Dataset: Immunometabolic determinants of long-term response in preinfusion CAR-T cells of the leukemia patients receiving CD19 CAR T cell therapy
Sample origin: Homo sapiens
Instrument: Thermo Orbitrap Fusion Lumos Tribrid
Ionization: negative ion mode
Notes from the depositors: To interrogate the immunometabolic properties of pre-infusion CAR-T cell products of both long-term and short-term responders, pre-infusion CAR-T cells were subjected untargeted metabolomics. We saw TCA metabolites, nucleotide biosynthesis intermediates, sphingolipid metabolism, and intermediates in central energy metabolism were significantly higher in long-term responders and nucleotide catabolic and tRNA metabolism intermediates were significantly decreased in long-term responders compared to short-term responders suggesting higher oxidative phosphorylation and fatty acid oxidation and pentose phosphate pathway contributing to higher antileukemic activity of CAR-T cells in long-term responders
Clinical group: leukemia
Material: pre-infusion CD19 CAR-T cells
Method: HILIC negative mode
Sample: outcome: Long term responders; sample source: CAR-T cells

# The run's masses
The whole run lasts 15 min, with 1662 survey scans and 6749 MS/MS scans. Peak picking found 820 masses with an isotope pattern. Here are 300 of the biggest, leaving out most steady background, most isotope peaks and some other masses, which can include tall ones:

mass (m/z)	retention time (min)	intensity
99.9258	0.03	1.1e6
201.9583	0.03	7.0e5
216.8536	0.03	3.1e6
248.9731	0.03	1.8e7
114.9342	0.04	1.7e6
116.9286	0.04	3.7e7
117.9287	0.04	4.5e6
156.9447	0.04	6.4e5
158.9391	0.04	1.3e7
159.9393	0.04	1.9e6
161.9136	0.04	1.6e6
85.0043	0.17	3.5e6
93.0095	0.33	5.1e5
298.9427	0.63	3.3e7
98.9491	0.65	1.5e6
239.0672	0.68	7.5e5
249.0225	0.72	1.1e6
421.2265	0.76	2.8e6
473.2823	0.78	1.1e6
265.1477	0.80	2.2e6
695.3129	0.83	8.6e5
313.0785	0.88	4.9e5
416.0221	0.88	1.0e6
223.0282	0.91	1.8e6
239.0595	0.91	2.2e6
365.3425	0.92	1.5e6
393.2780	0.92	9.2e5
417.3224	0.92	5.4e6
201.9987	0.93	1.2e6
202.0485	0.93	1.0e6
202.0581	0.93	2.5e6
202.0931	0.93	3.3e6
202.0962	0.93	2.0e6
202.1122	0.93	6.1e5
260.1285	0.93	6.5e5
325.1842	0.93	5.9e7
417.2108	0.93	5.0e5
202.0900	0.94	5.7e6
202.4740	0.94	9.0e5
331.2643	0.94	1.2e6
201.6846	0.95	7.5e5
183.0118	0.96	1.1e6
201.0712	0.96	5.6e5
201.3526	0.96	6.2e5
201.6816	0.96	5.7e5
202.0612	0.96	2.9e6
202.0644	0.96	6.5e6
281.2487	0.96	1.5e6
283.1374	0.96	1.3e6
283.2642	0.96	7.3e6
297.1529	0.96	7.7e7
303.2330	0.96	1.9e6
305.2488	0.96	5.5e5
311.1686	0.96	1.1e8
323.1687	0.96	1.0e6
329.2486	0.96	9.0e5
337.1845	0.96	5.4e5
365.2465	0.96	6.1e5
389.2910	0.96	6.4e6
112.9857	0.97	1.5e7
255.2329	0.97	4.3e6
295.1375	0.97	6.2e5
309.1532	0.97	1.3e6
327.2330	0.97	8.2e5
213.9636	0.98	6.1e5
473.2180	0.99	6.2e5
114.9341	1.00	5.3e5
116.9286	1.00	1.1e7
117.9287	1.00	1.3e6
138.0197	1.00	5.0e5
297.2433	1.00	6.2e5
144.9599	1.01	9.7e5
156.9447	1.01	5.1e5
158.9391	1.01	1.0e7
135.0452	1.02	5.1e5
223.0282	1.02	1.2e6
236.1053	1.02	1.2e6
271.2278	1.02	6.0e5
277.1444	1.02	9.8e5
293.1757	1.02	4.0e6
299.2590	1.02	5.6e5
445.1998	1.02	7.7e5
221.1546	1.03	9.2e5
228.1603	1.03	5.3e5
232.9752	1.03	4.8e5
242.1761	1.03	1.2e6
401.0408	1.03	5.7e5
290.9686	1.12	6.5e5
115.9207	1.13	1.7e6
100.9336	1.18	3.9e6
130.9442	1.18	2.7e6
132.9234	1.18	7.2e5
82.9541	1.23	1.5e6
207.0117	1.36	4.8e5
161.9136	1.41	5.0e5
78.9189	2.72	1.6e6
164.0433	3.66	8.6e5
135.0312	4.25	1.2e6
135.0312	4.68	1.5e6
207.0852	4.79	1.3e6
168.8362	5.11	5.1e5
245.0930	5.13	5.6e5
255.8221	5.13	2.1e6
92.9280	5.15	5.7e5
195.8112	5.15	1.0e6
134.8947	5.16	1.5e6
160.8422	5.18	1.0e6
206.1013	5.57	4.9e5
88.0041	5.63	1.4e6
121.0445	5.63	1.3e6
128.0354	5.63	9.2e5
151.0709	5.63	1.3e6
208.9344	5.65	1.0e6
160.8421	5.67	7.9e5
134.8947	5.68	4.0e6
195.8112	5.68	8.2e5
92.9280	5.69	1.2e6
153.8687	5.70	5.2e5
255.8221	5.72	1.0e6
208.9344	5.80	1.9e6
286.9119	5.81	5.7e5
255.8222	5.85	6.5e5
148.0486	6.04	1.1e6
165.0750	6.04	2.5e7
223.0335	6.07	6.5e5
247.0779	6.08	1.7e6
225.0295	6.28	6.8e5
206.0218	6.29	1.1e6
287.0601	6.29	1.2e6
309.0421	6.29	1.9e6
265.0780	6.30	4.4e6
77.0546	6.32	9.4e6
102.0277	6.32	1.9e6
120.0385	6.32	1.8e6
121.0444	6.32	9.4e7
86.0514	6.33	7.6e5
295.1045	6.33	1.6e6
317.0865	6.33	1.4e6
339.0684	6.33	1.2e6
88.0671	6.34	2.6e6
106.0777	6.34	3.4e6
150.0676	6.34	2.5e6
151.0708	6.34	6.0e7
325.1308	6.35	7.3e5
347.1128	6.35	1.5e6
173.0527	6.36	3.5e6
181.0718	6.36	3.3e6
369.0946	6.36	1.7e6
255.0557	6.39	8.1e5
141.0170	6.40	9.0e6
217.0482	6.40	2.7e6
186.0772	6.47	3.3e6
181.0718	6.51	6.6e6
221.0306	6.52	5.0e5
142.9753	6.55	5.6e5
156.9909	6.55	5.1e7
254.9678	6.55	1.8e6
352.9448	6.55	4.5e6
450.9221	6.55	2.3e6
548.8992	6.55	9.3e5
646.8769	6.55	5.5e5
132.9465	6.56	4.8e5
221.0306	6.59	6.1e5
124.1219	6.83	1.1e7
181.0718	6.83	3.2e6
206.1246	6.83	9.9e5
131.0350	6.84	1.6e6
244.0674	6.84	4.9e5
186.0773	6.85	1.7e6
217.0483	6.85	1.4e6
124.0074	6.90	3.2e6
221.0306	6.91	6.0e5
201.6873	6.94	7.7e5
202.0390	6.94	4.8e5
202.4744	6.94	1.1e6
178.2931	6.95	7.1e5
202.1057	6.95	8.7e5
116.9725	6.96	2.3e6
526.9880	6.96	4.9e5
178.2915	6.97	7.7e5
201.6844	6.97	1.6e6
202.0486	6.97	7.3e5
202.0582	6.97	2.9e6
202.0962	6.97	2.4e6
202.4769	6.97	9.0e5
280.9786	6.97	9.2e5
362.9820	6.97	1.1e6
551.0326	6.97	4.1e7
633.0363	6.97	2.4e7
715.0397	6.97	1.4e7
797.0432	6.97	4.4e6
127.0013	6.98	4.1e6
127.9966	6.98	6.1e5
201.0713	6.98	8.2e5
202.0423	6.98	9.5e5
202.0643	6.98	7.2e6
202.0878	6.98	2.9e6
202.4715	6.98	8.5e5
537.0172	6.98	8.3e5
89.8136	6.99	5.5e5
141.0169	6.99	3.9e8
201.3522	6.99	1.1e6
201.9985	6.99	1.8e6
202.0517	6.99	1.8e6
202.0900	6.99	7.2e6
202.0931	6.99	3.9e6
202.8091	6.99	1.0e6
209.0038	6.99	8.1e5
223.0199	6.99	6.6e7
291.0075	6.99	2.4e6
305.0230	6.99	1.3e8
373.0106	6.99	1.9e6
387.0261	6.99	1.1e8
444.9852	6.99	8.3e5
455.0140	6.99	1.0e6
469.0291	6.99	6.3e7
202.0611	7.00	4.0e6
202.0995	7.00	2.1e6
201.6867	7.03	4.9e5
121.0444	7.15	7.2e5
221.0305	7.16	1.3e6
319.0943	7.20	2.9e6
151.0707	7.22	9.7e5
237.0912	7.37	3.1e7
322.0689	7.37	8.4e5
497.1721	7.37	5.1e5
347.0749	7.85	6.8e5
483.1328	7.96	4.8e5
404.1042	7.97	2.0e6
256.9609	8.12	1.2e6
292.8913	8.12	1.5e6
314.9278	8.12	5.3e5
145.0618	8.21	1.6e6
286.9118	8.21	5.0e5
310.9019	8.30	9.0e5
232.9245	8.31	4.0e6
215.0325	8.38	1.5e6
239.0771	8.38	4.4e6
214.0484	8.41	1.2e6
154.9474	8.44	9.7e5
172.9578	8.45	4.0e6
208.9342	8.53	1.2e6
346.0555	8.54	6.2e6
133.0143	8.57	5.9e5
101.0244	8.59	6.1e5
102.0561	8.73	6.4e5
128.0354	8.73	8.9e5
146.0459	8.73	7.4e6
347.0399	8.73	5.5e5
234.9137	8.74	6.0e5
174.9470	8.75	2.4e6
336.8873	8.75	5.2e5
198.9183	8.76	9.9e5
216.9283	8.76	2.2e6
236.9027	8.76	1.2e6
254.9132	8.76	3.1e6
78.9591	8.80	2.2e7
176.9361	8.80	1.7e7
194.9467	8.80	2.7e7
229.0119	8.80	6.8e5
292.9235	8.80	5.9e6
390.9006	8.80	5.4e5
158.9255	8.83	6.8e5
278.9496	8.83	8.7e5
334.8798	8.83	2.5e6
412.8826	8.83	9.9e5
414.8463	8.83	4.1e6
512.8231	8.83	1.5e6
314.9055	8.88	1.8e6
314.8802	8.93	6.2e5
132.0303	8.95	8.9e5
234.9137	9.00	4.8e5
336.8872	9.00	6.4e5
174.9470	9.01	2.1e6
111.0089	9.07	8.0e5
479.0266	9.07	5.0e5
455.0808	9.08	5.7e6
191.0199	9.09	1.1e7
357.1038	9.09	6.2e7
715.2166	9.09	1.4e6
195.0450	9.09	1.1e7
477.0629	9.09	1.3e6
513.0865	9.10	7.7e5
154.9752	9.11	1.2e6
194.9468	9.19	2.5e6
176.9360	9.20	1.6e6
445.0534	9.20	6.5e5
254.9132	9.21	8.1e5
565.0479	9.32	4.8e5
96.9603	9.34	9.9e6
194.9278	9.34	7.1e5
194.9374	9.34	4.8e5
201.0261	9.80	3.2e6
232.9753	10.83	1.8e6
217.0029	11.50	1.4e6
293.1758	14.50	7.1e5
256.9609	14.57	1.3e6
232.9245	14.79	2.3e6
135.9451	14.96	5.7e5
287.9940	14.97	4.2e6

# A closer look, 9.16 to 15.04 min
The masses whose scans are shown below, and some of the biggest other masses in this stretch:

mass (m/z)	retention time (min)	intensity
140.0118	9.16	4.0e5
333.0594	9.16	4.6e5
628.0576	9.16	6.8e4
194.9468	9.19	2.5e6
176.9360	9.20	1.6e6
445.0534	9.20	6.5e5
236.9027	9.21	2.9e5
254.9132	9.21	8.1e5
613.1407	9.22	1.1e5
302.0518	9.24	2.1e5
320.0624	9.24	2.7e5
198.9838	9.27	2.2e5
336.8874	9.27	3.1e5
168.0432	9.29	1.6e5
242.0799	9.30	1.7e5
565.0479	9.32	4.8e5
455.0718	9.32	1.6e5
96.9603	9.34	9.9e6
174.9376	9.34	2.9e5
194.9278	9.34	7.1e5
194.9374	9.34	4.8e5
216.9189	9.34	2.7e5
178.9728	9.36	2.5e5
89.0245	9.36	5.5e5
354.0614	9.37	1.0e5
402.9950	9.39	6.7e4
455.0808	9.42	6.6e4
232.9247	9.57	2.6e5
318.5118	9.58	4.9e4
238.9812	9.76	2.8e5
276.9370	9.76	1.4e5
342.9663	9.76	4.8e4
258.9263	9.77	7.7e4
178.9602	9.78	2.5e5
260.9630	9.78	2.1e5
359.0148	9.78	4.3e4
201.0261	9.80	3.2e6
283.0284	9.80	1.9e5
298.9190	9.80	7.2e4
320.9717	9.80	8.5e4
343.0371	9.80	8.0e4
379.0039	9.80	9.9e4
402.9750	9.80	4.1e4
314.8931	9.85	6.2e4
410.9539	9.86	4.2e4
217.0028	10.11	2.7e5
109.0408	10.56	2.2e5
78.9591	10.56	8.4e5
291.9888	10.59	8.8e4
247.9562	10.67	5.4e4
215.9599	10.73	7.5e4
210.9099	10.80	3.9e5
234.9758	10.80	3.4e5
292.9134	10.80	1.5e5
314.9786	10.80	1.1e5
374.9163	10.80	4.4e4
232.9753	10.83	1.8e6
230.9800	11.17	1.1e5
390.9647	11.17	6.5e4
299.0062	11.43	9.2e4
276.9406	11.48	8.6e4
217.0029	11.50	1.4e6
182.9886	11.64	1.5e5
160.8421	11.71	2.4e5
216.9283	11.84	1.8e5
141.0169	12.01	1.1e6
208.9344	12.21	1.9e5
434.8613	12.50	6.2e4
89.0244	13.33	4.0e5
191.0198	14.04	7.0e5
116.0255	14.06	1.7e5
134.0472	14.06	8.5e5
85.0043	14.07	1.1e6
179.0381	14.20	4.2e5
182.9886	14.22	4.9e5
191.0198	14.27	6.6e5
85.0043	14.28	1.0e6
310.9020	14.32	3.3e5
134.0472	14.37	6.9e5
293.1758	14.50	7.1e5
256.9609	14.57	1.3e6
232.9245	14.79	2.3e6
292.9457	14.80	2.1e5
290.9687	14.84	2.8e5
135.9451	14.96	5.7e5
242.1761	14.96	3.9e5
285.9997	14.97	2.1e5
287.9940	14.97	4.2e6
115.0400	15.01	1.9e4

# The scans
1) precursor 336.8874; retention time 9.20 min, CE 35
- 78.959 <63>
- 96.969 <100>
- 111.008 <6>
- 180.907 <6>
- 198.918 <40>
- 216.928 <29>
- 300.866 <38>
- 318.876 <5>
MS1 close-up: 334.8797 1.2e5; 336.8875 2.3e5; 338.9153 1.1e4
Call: Likely inorganic or metal-containing ion.

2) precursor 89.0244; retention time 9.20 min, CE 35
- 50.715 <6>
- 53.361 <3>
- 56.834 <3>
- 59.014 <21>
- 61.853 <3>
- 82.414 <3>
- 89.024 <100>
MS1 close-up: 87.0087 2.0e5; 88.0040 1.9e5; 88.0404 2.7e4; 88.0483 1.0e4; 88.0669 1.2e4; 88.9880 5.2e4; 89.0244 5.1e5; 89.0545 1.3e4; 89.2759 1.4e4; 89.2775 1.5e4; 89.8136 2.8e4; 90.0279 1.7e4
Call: Ion C3H5O3-, likely [M-H]- of C3H6O3; structure open. A better scan would help confirm this.
Fragment ions:
  89.024 = C3H5O3- precursor
  59.014 = C2H3O2- (loss of CH2O)

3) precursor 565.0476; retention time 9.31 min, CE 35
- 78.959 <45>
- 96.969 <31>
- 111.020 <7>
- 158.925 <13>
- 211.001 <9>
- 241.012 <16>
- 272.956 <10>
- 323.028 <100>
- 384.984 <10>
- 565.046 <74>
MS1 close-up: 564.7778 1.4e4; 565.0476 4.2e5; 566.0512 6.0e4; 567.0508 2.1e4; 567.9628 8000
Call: Ion C15H23N2O17P2-, likely [M-H]- of C15H24N2O17P2; structure open.
Fragment ions:
  565.046 = C15H23N2O17P2- precursor
  384.984 = C9H11N2O11P2- (loss of C6H12O6)
  323.028 = C9H12N2O9P-
  272.956 = C5H7O9P2-
  241.012 = C6H10O8P-
  211.001 = C5H8O7P-
  111.020 = C4H3N2O2-
  96.969 = H2O4P-
  78.959 = O3P-

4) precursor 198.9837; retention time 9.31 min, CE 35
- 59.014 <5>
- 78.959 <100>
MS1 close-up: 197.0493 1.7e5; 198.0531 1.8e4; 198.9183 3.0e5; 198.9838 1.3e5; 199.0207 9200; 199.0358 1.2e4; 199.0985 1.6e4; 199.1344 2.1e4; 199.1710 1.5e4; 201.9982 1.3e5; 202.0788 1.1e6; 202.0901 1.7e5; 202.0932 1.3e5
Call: Best ion formula, uncertain: C4H8O5PS-. The spectrum may be mixed.
Fragment ions:
  78.959 = O3P- (loss of C4H8O2S)
  59.014 = C2H3O2- (loss of C2H5O3PS)

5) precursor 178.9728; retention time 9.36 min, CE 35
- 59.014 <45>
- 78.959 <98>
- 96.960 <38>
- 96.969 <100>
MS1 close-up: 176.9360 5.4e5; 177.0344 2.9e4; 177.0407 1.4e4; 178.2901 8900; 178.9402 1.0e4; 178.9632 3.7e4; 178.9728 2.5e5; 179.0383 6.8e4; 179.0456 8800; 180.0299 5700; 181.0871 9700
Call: Reads as salt cluster ion (C2H5O6PNa-).

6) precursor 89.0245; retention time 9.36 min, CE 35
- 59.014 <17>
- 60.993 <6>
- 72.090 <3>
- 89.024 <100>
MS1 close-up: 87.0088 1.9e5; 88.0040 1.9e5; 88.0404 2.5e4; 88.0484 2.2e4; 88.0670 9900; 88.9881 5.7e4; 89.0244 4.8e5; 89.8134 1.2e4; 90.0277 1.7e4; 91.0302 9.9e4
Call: Ion C3H5O3-, likely [M-H]- of C3H6O3; structure open.
Fragment ions:
  89.024 = C3H5O3- precursor
  60.993 = CHO3- (loss of C2H4)
  59.014 = C2H3O2- (loss of CH2O)
Ranked candidates for C3H6O3 [M-H]-:
  14% 3-hydroxypropionic acid, O=C(O)CCO
  12% oxetane-2,2-diol, OC1(O)CCO1
  6% 3-(hydroxymethyl)oxiran-2-ol, OCC1OC1O
  6% 2-methyloxirane-2,3-diol, CC1(O)OC1O
  5% Methoxyacetic acid, COCC(=O)O
  57% something else

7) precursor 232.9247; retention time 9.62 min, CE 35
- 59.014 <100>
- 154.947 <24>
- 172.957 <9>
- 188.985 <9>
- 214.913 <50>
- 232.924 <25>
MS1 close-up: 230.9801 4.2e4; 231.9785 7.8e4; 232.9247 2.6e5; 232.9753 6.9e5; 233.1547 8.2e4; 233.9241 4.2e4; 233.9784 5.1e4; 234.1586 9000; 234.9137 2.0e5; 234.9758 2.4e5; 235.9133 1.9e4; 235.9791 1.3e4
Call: Likely inorganic or metal-containing ion. The spectrum may be mixed.

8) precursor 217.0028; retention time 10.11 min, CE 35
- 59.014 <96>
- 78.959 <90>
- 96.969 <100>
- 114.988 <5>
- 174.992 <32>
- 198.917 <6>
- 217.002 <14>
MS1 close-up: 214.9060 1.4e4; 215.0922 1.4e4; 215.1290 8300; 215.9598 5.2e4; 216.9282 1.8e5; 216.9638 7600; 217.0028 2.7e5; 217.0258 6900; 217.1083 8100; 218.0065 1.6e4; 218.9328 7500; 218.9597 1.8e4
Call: Neutral losses: C2H2O to 174.992. By mass alone: 59.014 C2H3O2-.

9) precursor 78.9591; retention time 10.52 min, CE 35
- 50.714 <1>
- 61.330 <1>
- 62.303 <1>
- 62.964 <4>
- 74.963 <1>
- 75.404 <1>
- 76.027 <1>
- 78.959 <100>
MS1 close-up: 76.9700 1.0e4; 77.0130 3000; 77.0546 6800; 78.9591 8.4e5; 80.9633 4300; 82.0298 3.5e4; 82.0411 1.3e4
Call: Best ion formula, uncertain: CClO2-.

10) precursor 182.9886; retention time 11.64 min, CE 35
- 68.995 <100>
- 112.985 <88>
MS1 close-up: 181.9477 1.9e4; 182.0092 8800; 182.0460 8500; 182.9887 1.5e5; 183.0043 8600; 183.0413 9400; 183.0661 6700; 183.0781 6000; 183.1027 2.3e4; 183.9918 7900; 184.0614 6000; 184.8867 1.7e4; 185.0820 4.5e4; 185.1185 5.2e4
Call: Composition C3HF6O2-; not identified further. A better scan would help confirm this.
Fragment ions:
  112.985 = C2F3O2- (loss of CHF3)
  68.995 = CF3- (loss of C2HF3O2)

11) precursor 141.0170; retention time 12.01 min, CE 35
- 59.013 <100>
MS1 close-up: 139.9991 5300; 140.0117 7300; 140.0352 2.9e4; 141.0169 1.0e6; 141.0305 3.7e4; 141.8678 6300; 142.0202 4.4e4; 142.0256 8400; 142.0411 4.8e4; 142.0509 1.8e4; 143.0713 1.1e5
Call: Best ion formula, uncertain: C4H6NaO4-. Another ion of the same compound would help confirm this.
Fragment ions:
  59.013 = C2H3O2- (loss of C2H3NaO2)

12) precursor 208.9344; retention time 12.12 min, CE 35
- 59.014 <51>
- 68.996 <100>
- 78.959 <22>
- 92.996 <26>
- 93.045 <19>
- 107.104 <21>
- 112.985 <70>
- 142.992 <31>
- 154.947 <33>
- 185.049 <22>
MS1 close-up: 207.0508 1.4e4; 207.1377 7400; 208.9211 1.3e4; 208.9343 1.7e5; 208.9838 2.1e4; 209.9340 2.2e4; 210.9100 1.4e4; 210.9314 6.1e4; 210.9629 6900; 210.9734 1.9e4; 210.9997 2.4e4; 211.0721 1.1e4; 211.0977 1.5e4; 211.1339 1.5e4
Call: Unassigned.

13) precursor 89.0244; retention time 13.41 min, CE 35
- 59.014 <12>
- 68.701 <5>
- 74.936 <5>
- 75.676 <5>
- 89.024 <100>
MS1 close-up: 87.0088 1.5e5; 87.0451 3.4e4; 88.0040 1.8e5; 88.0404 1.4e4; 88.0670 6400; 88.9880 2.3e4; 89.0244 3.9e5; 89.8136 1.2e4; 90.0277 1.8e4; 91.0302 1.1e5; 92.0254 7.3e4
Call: Composition C3H5O3-; not identified further. A better scan would help confirm this.

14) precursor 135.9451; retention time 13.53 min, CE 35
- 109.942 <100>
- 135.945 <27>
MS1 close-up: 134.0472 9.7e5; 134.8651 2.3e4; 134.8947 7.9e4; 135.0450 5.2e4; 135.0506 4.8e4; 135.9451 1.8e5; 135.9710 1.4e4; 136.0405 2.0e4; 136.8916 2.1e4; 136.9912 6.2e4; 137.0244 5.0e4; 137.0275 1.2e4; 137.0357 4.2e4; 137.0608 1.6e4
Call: Likely inorganic or metal-containing ion.

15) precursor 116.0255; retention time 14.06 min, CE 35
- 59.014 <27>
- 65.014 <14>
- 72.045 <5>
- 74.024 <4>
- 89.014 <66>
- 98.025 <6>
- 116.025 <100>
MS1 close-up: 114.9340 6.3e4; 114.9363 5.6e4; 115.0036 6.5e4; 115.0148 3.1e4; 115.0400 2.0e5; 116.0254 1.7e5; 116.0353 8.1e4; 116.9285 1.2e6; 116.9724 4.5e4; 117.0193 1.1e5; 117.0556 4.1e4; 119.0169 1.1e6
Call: Ion C6H2N3-, likely [M-H]- of C6H3N3; structure open.
Ranked candidates for C6H3N3 [M-H]-:
  18% prop-2-ene-1,1,3-tricarbonitrile, N#CC=CC(C#N)C#N
  11% 1H-pyrrole-3,4-dicarbonitrile, N#Cc1c[nH]cc1C#N
  3% 1H-pyrrole-2,4-dicarbonitrile, N#Cc1c[nH]c(C#N)c1
  68% something else

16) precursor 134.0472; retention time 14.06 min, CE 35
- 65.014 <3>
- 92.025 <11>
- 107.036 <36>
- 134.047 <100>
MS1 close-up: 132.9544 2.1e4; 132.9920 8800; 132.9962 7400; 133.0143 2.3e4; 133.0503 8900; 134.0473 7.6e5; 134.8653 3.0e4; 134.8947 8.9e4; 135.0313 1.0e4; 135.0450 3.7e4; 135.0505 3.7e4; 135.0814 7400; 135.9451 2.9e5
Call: Putatively Adenine (C5H5N5, [M-H]-): Nc1ncnc2[nH]cnc12.
Fragment ions:
  134.047 = C5H4N5- precursor
  107.036 = C4H3N4- (loss of HCN)
  92.025 = C4H2N3- (loss of CH2N2)
  65.014 = C3HN2- (loss of C2H3N3)

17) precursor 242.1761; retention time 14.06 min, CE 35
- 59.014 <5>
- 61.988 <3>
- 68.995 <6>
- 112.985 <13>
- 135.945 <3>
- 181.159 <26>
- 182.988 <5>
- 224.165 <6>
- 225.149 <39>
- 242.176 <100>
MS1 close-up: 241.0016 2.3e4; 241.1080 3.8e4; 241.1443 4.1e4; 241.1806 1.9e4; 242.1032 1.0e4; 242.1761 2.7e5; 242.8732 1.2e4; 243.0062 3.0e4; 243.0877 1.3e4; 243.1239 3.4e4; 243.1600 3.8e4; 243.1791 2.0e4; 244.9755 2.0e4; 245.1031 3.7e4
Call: Ion C13H24NO3-, likely [M-H]- of C13H25NO3; structure open.
Fragment ions:
  242.176 = C13H24NO3- precursor
  225.149 = C13H21O3- (loss of NH3)
  224.165 = C13H22NO2- (loss of H2O)
  181.159 = C12H21O- (loss of CH3NO2)
  59.014 = C2H3O2- (loss of C11H21NO)
Ranked candidates for C13H25NO3 [M-H]-:
  18% 13-amino-13-oxotridecanoic acid, NC(=O)CCCCCCCCCCCC(=O)O (in silico)
  82% something else

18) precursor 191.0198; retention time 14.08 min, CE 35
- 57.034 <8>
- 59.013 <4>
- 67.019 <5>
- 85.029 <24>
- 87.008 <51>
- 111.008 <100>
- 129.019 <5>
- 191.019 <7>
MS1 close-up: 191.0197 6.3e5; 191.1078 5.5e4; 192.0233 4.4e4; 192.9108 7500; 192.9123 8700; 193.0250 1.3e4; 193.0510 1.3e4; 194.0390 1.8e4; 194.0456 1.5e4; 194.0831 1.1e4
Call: Putatively Citric acid (C6H8O7, [M-H]-): O=C(O)CC(O)(CC(=O)O)C(=O)O.
Fragment ions:
  191.019 = C6H7O7- precursor
  129.019 = C5H5O4- (loss of CH2O3)
  111.008 = C5H3O3- (loss of CH4O4)
  87.008 = C3H3O3- (loss of C3H4O4)
  85.029 = C4H5O2- (loss of C2H2O5)
  67.019 = C4H3O- (loss of C2H4O6)
  59.013 = C2H3O2- acetate or sugar cross-ring ion
  57.034 = C3H5O- (loss of C3H2O6)

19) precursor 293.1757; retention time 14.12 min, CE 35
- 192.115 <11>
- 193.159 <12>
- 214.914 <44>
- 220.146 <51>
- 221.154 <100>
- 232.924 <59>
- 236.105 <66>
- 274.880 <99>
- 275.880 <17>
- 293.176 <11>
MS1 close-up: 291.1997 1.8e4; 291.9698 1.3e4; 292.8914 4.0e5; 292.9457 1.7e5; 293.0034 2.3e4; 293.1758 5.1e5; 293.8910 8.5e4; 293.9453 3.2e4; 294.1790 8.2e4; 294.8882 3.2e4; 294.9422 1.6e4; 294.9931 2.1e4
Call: Ion C17H25O4-, likely [M-H]- of C17H26O4; structure open. Likely class: Prenol lipids.
Fragment ions:
  293.176 = C17H25O4- precursor
  236.105 = C13H16O4-•
  221.154 = C14H21O2- (loss of C3H4O2)
  220.146 = C14H20O2-•
  193.159 = C13H21O- (loss of C4H4O3)
  192.115 = C12H16O2-•
Ranked candidates for C17H26O4 [M-H]-:
  37% CC(C)(C)C1=CC(O)(CCC(=O)O)C=C(C(C)(C)C)C1=O
  4% 2-(3,5-ditert-butyl-4-hydroxyphenoxy)propanoic acid, CC(Oc1cc(C(C)(C)C)c(O)c(C(C)(C)C)c1)C(=O)O
  3% CCOC(=O)C1=CC(O)(C(C)(C)C)C(=O)C(C(C)(C)C)=C1
  56% something else

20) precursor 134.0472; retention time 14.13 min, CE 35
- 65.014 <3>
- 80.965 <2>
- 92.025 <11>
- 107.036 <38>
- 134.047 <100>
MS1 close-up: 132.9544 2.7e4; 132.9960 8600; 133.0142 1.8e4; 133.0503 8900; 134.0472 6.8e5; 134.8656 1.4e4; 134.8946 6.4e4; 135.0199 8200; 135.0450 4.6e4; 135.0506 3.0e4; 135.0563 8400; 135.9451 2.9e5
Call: Putatively Adenine (C5H5N5, [M-H]-): Nc1ncnc2[nH]cnc12.
Fragment ions:
  134.047 = C5H4N5- precursor
  107.036 = C4H3N4- (loss of HCN)
  92.025 = C4H2N3- (loss of CH2N2)
  65.014 = C3HN2- (loss of C2H3N3)

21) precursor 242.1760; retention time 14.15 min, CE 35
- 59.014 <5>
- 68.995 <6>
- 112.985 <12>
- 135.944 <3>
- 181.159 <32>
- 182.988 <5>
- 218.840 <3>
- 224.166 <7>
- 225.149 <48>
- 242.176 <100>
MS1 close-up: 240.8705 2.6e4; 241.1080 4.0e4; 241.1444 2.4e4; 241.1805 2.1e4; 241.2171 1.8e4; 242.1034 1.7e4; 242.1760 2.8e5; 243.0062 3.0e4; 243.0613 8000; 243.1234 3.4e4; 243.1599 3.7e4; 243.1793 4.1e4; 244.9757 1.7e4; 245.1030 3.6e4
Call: Ion C13H24NO3-, likely [M-H]- of C13H25NO3; structure open. Likely class: Fatty Acyls.
Fragment ions:
  242.176 = C13H24NO3- precursor
  225.149 = C13H21O3- (loss of NH3)
  224.166 = C13H22NO2- (loss of H2O)
  181.159 = C12H21O- (loss of CH3NO2)
  59.014 = C2H3O2- (loss of C11H21NO)
Ranked candidates for C13H25NO3 [M-H]-:
  18% 13-amino-13-oxotridecanoic acid, NC(=O)CCCCCCCCCCCC(=O)O (in silico)
  82% something else

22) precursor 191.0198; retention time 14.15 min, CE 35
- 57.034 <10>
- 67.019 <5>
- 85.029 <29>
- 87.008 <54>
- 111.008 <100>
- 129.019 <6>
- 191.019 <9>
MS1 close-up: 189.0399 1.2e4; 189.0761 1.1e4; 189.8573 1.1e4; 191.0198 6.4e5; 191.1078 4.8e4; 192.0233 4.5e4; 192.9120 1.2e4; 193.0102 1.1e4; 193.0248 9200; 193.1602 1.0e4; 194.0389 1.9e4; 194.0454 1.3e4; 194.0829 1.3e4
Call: Citric acid, C6H8O7, [M-H]-, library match (level 2). SMILES O=C(O)CC(O)(CC(=O)O)C(=O)O.
Fragment ions:
  191.019 = C6H7O7- precursor
  129.019 = C5H5O4- (loss of CH2O3)
  111.008 = C5H3O3- (loss of CH4O4)
  87.008 = C3H3O3- (loss of C3H4O4)
  85.029 = C4H5O2- (loss of C2H2O5)
  67.019 = C4H3O- (loss of C2H4O6)
  57.034 = C3H5O- (loss of C3H2O6)

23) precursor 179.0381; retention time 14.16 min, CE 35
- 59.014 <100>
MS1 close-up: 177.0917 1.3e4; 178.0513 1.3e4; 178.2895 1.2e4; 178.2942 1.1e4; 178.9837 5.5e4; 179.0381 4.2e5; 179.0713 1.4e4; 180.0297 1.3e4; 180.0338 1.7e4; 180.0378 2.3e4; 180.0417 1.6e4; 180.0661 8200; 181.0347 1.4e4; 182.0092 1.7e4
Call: Best ion formula, uncertain: C6H11O4S-.
Fragment ions:
  59.014 = C2H3O2- (loss of C4H8O2S)

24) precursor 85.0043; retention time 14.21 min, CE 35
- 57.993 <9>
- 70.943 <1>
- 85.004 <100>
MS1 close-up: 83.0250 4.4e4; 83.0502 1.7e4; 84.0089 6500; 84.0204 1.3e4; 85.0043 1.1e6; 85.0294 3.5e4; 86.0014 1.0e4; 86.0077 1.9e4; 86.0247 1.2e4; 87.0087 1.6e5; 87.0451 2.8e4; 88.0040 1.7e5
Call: Ion C2HN2O2-, likely [M-H]- of C2H2N2O2; structure open.
Fragment ions:
  85.004 = C2HN2O2- precursor
  57.993 = CNO2- (loss of HCN)

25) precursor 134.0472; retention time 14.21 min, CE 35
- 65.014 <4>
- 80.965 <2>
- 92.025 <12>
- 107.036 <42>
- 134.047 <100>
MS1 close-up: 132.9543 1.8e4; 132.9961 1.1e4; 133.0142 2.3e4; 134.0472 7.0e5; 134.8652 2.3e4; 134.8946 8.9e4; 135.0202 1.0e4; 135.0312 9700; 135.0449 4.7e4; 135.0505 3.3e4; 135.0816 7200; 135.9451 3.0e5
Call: Best structure, with high confidence: Adenine, Nc1nc[nH]c2ncnc1-2 (C5H5N5, [M-H]-).
Fragment ions:
  134.047 = C5H4N5- precursor
  107.036 = C4H3N4- (loss of HCN)
  92.025 = C4H2N3- (loss of CH2N2)
  65.014 = C3HN2- (loss of C2H3N3)
Ranked candidates for C5H5N5 [M-H]-:
  95% Adenine, Nc1nc[nH]c2ncnc1-2
  5% something else

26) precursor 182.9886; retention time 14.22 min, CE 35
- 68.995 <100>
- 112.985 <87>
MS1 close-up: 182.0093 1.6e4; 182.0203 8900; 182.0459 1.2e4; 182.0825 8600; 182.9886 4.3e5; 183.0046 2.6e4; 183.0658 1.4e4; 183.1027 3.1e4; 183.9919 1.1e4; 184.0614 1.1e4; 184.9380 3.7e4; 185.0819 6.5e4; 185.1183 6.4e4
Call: Composition C3HF6O2-; not identified further. Likely class: Organooxygen compounds.
Fragment ions:
  112.985 = C2F3O2- (loss of CHF3)
  68.995 = CF3- (loss of C2HF3O2)

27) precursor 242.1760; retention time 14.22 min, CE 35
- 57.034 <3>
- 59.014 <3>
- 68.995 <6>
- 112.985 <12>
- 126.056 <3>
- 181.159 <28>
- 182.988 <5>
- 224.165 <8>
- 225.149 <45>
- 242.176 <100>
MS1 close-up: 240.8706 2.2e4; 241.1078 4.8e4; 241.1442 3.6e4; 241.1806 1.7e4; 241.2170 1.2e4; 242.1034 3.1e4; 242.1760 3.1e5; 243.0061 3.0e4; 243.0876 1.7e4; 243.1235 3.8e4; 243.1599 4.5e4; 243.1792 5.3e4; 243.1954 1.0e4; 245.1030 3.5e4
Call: Ion C13H24NO3-, likely [M-H]- of C13H25NO3; structure open.
Fragment ions:
  242.176 = C13H24NO3- precursor
  225.149 = C13H21O3- (loss of NH3)
  224.165 = C13H22NO2- (loss of H2O)
  181.159 = C12H21O- (loss of CH3NO2)
  126.056 = C6H8NO2- (loss of C7H16O)
  59.014 = C2H3O2- (loss of C11H21NO)
  57.034 = C3H5O- (loss of C10H19NO2)
Ranked candidates for C13H25NO3 [M-H]-:
  18% 13-amino-13-oxotridecanoic acid, NC(=O)CCCCCCCCCCCC(=O)O (in silico)
  82% something else

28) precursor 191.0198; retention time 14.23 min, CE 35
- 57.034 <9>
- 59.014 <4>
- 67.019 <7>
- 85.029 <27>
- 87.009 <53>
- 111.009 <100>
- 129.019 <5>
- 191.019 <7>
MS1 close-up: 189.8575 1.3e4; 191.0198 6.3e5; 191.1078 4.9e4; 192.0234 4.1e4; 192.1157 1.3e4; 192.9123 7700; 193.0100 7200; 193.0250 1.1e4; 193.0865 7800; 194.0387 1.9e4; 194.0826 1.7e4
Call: Level 2: Citric acid | C6H8O7 | [M-H]- | O=C(O)CC(O)(CC(=O)O)C(=O)O.
Fragment ions:
  191.019 = C6H7O7- precursor
  129.019 = C5H5O4- (loss of CH2O3)
  111.009 = C5H3O3- (loss of CH4O4)
  87.009 = C3H3O3- (loss of C3H4O4)
  85.029 = C4H5O2- (loss of C2H2O5)
  67.019 = C4H3O- (loss of C2H4O6)
  59.014 = C2H3O2- acetate or sugar cross-ring ion
  57.034 = C3H5O- (loss of C3H2O6)

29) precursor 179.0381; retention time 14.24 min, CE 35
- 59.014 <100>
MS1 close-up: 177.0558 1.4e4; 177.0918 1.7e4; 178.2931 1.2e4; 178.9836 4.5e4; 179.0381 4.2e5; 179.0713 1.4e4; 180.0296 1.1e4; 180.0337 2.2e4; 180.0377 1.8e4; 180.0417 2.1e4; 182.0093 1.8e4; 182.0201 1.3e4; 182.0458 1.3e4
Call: Best ion formula, uncertain: C6H11O4S-.
Fragment ions:
  59.014 = C2H3O2- (loss of C4H8O2S)

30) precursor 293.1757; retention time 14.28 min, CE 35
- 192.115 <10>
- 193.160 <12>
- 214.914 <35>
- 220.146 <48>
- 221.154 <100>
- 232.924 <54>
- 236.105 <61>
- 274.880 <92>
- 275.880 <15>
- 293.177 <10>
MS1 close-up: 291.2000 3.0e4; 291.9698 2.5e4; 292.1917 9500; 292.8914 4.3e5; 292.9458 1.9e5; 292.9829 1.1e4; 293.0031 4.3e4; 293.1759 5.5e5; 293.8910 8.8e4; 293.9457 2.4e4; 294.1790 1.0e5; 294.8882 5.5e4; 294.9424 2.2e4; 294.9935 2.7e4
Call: Ion C17H25O4-, likely [M-H]- of C17H26O4; structure open.
Fragment ions:
  293.177 = C17H25O4- precursor
  236.105 = C13H16O4-•
  221.154 = C14H21O2- (loss of C3H4O2)
  220.146 = C14H20O2-•
  193.160 = C13H21O- (loss of C4H4O3)
Ranked candidates for C17H26O4 [M-H]-:
  37% CC(C)(C)C1=CC(O)(CCC(=O)O)C=C(C(C)(C)C)C1=O
  4% 2-(3,5-ditert-butyl-4-hydroxyphenoxy)propanoic acid, CC(Oc1cc(C(C)(C)C)c(O)c(C(C)(C)C)c1)C(=O)O
  3% CCOC(=O)C1=CC(O)(C(C)(C)C)C(=O)C(C(C)(C)C)=C1
  56% something else

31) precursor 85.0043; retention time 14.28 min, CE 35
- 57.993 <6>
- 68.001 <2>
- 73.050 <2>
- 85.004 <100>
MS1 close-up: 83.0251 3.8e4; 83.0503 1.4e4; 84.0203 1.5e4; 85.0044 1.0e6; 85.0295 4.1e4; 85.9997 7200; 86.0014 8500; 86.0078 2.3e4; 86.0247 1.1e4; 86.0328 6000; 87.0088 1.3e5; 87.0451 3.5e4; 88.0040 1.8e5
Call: Ion C2HN2O2-, likely [M-H]- of C2H2N2O2; structure open.
Fragment ions:
  85.004 = C2HN2O2- precursor
  68.001 = C2N2O-•
  57.993 = CNO2- (loss of HCN)
Ranked candidates for C2H2N2O2 [M-H]-:
  21% 1-cyano-N-hydroxyformamide, N#CC(=O)NO
  79% something else

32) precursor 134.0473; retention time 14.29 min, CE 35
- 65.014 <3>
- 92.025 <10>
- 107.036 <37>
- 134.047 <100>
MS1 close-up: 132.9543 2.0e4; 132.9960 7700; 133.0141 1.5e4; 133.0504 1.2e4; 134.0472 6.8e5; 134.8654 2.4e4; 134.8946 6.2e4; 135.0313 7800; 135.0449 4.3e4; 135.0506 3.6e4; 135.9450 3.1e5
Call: Best structure, with high confidence: Adenine, Nc1nc[nH]c2ncnc1-2 (C5H5N5, [M-H]-).
Fragment ions:
  134.047 = C5H4N5- precursor
  107.036 = C4H3N4- (loss of HCN)
  92.025 = C4H2N3- (loss of CH2N2)
  65.014 = C3HN2- (loss of C2H3N3)
Ranked candidates for C5H5N5 [M-H]-:
  95% Adenine, Nc1nc[nH]c2ncnc1-2
  5% something else

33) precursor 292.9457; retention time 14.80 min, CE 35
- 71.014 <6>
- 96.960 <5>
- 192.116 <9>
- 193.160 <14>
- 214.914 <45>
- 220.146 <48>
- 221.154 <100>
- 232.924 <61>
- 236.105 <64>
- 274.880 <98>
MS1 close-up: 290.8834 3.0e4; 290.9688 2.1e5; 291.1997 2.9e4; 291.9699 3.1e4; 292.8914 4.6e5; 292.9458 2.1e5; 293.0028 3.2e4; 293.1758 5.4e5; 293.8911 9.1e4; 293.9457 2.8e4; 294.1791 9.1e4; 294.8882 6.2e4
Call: Likely inorganic or metal-containing ion. The spectrum may be mixed.

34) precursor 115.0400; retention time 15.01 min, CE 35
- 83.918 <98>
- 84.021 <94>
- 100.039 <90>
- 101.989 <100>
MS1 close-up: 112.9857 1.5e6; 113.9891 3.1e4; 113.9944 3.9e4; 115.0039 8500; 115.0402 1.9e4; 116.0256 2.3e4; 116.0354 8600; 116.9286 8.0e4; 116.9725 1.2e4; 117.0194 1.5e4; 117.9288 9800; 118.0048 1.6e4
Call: Composition C5H7O3-; not identified further. Much of the strong signal is not assigned to this ion.

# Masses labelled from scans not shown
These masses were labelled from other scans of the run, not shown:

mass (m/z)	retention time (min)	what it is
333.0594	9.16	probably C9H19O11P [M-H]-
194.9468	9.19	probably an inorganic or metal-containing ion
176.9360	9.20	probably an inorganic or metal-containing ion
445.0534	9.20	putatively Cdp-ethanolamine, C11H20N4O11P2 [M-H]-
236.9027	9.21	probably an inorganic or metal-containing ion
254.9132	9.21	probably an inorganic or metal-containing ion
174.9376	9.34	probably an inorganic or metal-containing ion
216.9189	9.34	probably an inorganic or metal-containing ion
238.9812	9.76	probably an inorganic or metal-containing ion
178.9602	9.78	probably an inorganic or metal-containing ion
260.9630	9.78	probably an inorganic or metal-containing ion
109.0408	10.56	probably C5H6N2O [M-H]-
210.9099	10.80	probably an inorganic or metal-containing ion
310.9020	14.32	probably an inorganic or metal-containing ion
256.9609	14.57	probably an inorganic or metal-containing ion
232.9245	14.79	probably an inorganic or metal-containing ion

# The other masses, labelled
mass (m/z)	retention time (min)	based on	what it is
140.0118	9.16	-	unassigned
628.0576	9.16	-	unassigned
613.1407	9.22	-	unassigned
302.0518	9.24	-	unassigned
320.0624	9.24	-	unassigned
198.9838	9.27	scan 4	tentatively C4H8O5PS- (the spectrum may be mixed)
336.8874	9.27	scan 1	probably an inorganic or metal-containing ion
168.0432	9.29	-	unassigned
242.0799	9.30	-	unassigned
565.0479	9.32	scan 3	probably C15H24N2O17P2 [M-H]-
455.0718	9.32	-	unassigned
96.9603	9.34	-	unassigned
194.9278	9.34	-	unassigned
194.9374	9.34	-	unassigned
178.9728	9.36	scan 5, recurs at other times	probably a salt cluster ion (perhaps background, or a peak's tail)
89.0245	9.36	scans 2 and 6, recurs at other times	probably C3H6O3 [M-H]- (perhaps background, or a peak's tail)
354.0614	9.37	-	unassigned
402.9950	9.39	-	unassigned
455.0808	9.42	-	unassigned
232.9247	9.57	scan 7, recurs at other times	probably an inorganic or metal-containing ion (perhaps background, or a peak's tail)
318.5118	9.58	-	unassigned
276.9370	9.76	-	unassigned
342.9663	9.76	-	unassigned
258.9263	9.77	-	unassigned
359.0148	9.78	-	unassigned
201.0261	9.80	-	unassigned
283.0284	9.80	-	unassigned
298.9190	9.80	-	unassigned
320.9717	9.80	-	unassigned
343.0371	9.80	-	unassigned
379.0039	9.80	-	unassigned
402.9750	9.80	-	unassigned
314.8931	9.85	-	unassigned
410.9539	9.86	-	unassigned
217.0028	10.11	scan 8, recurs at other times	unassigned (perhaps background, or a peak's tail)
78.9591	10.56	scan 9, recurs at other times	tentatively CClO2- (perhaps background, or a peak's tail)
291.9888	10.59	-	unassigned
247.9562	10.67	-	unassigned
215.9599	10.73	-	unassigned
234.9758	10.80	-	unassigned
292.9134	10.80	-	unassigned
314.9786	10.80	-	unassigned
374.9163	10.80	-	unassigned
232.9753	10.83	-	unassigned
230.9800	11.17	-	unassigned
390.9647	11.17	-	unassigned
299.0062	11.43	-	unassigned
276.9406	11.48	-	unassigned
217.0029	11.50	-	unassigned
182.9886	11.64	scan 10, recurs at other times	probably C3HF6O2- (perhaps background, or a peak's tail)
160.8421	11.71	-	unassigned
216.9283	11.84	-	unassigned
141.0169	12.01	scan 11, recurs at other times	tentatively C4H6NaO4- (perhaps background, or a peak's tail)
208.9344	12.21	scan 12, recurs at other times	unassigned (perhaps background, or a peak's tail)
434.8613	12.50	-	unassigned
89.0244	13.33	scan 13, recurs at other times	probably C3H5O3- (perhaps background, or a peak's tail)
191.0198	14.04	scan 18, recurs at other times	putatively Citric acid, C6H8O7 [M-H]- (perhaps background, or a peak's tail)
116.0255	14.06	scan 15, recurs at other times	probably C6H3N3 [M-H]- (perhaps background, or a peak's tail)
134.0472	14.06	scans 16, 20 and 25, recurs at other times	putatively Adenine, C5H5N5 [M-H]- (perhaps background, or a peak's tail)
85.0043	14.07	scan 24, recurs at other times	probably C2H2N2O2 [M-H]- (perhaps background, or a peak's tail)
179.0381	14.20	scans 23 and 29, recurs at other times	tentatively C6H11O4S- (perhaps background, or a peak's tail)
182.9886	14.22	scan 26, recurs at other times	C3HF6O2- (perhaps background, or a peak's tail)
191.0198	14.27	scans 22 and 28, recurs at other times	putatively Citric acid, C6H8O7 [M-H]- (perhaps background, or a peak's tail)
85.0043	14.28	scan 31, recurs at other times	probably C2H2N2O2 [M-H]- (perhaps background, or a peak's tail)
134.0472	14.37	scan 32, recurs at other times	Adenine, C5H5N5 [M-H]- (perhaps background, or a peak's tail)
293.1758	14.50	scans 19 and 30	probably C17H26O4 [M-H]-
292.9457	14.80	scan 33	probably an inorganic or metal-containing ion
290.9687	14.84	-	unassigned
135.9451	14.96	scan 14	probably an inorganic or metal-containing ion
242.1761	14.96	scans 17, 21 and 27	probably C13H25NO3 [M-H]-
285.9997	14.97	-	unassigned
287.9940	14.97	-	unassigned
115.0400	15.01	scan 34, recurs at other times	probably C5H7O3- (the spectrum may be mixed) (perhaps background, or a peak's tail)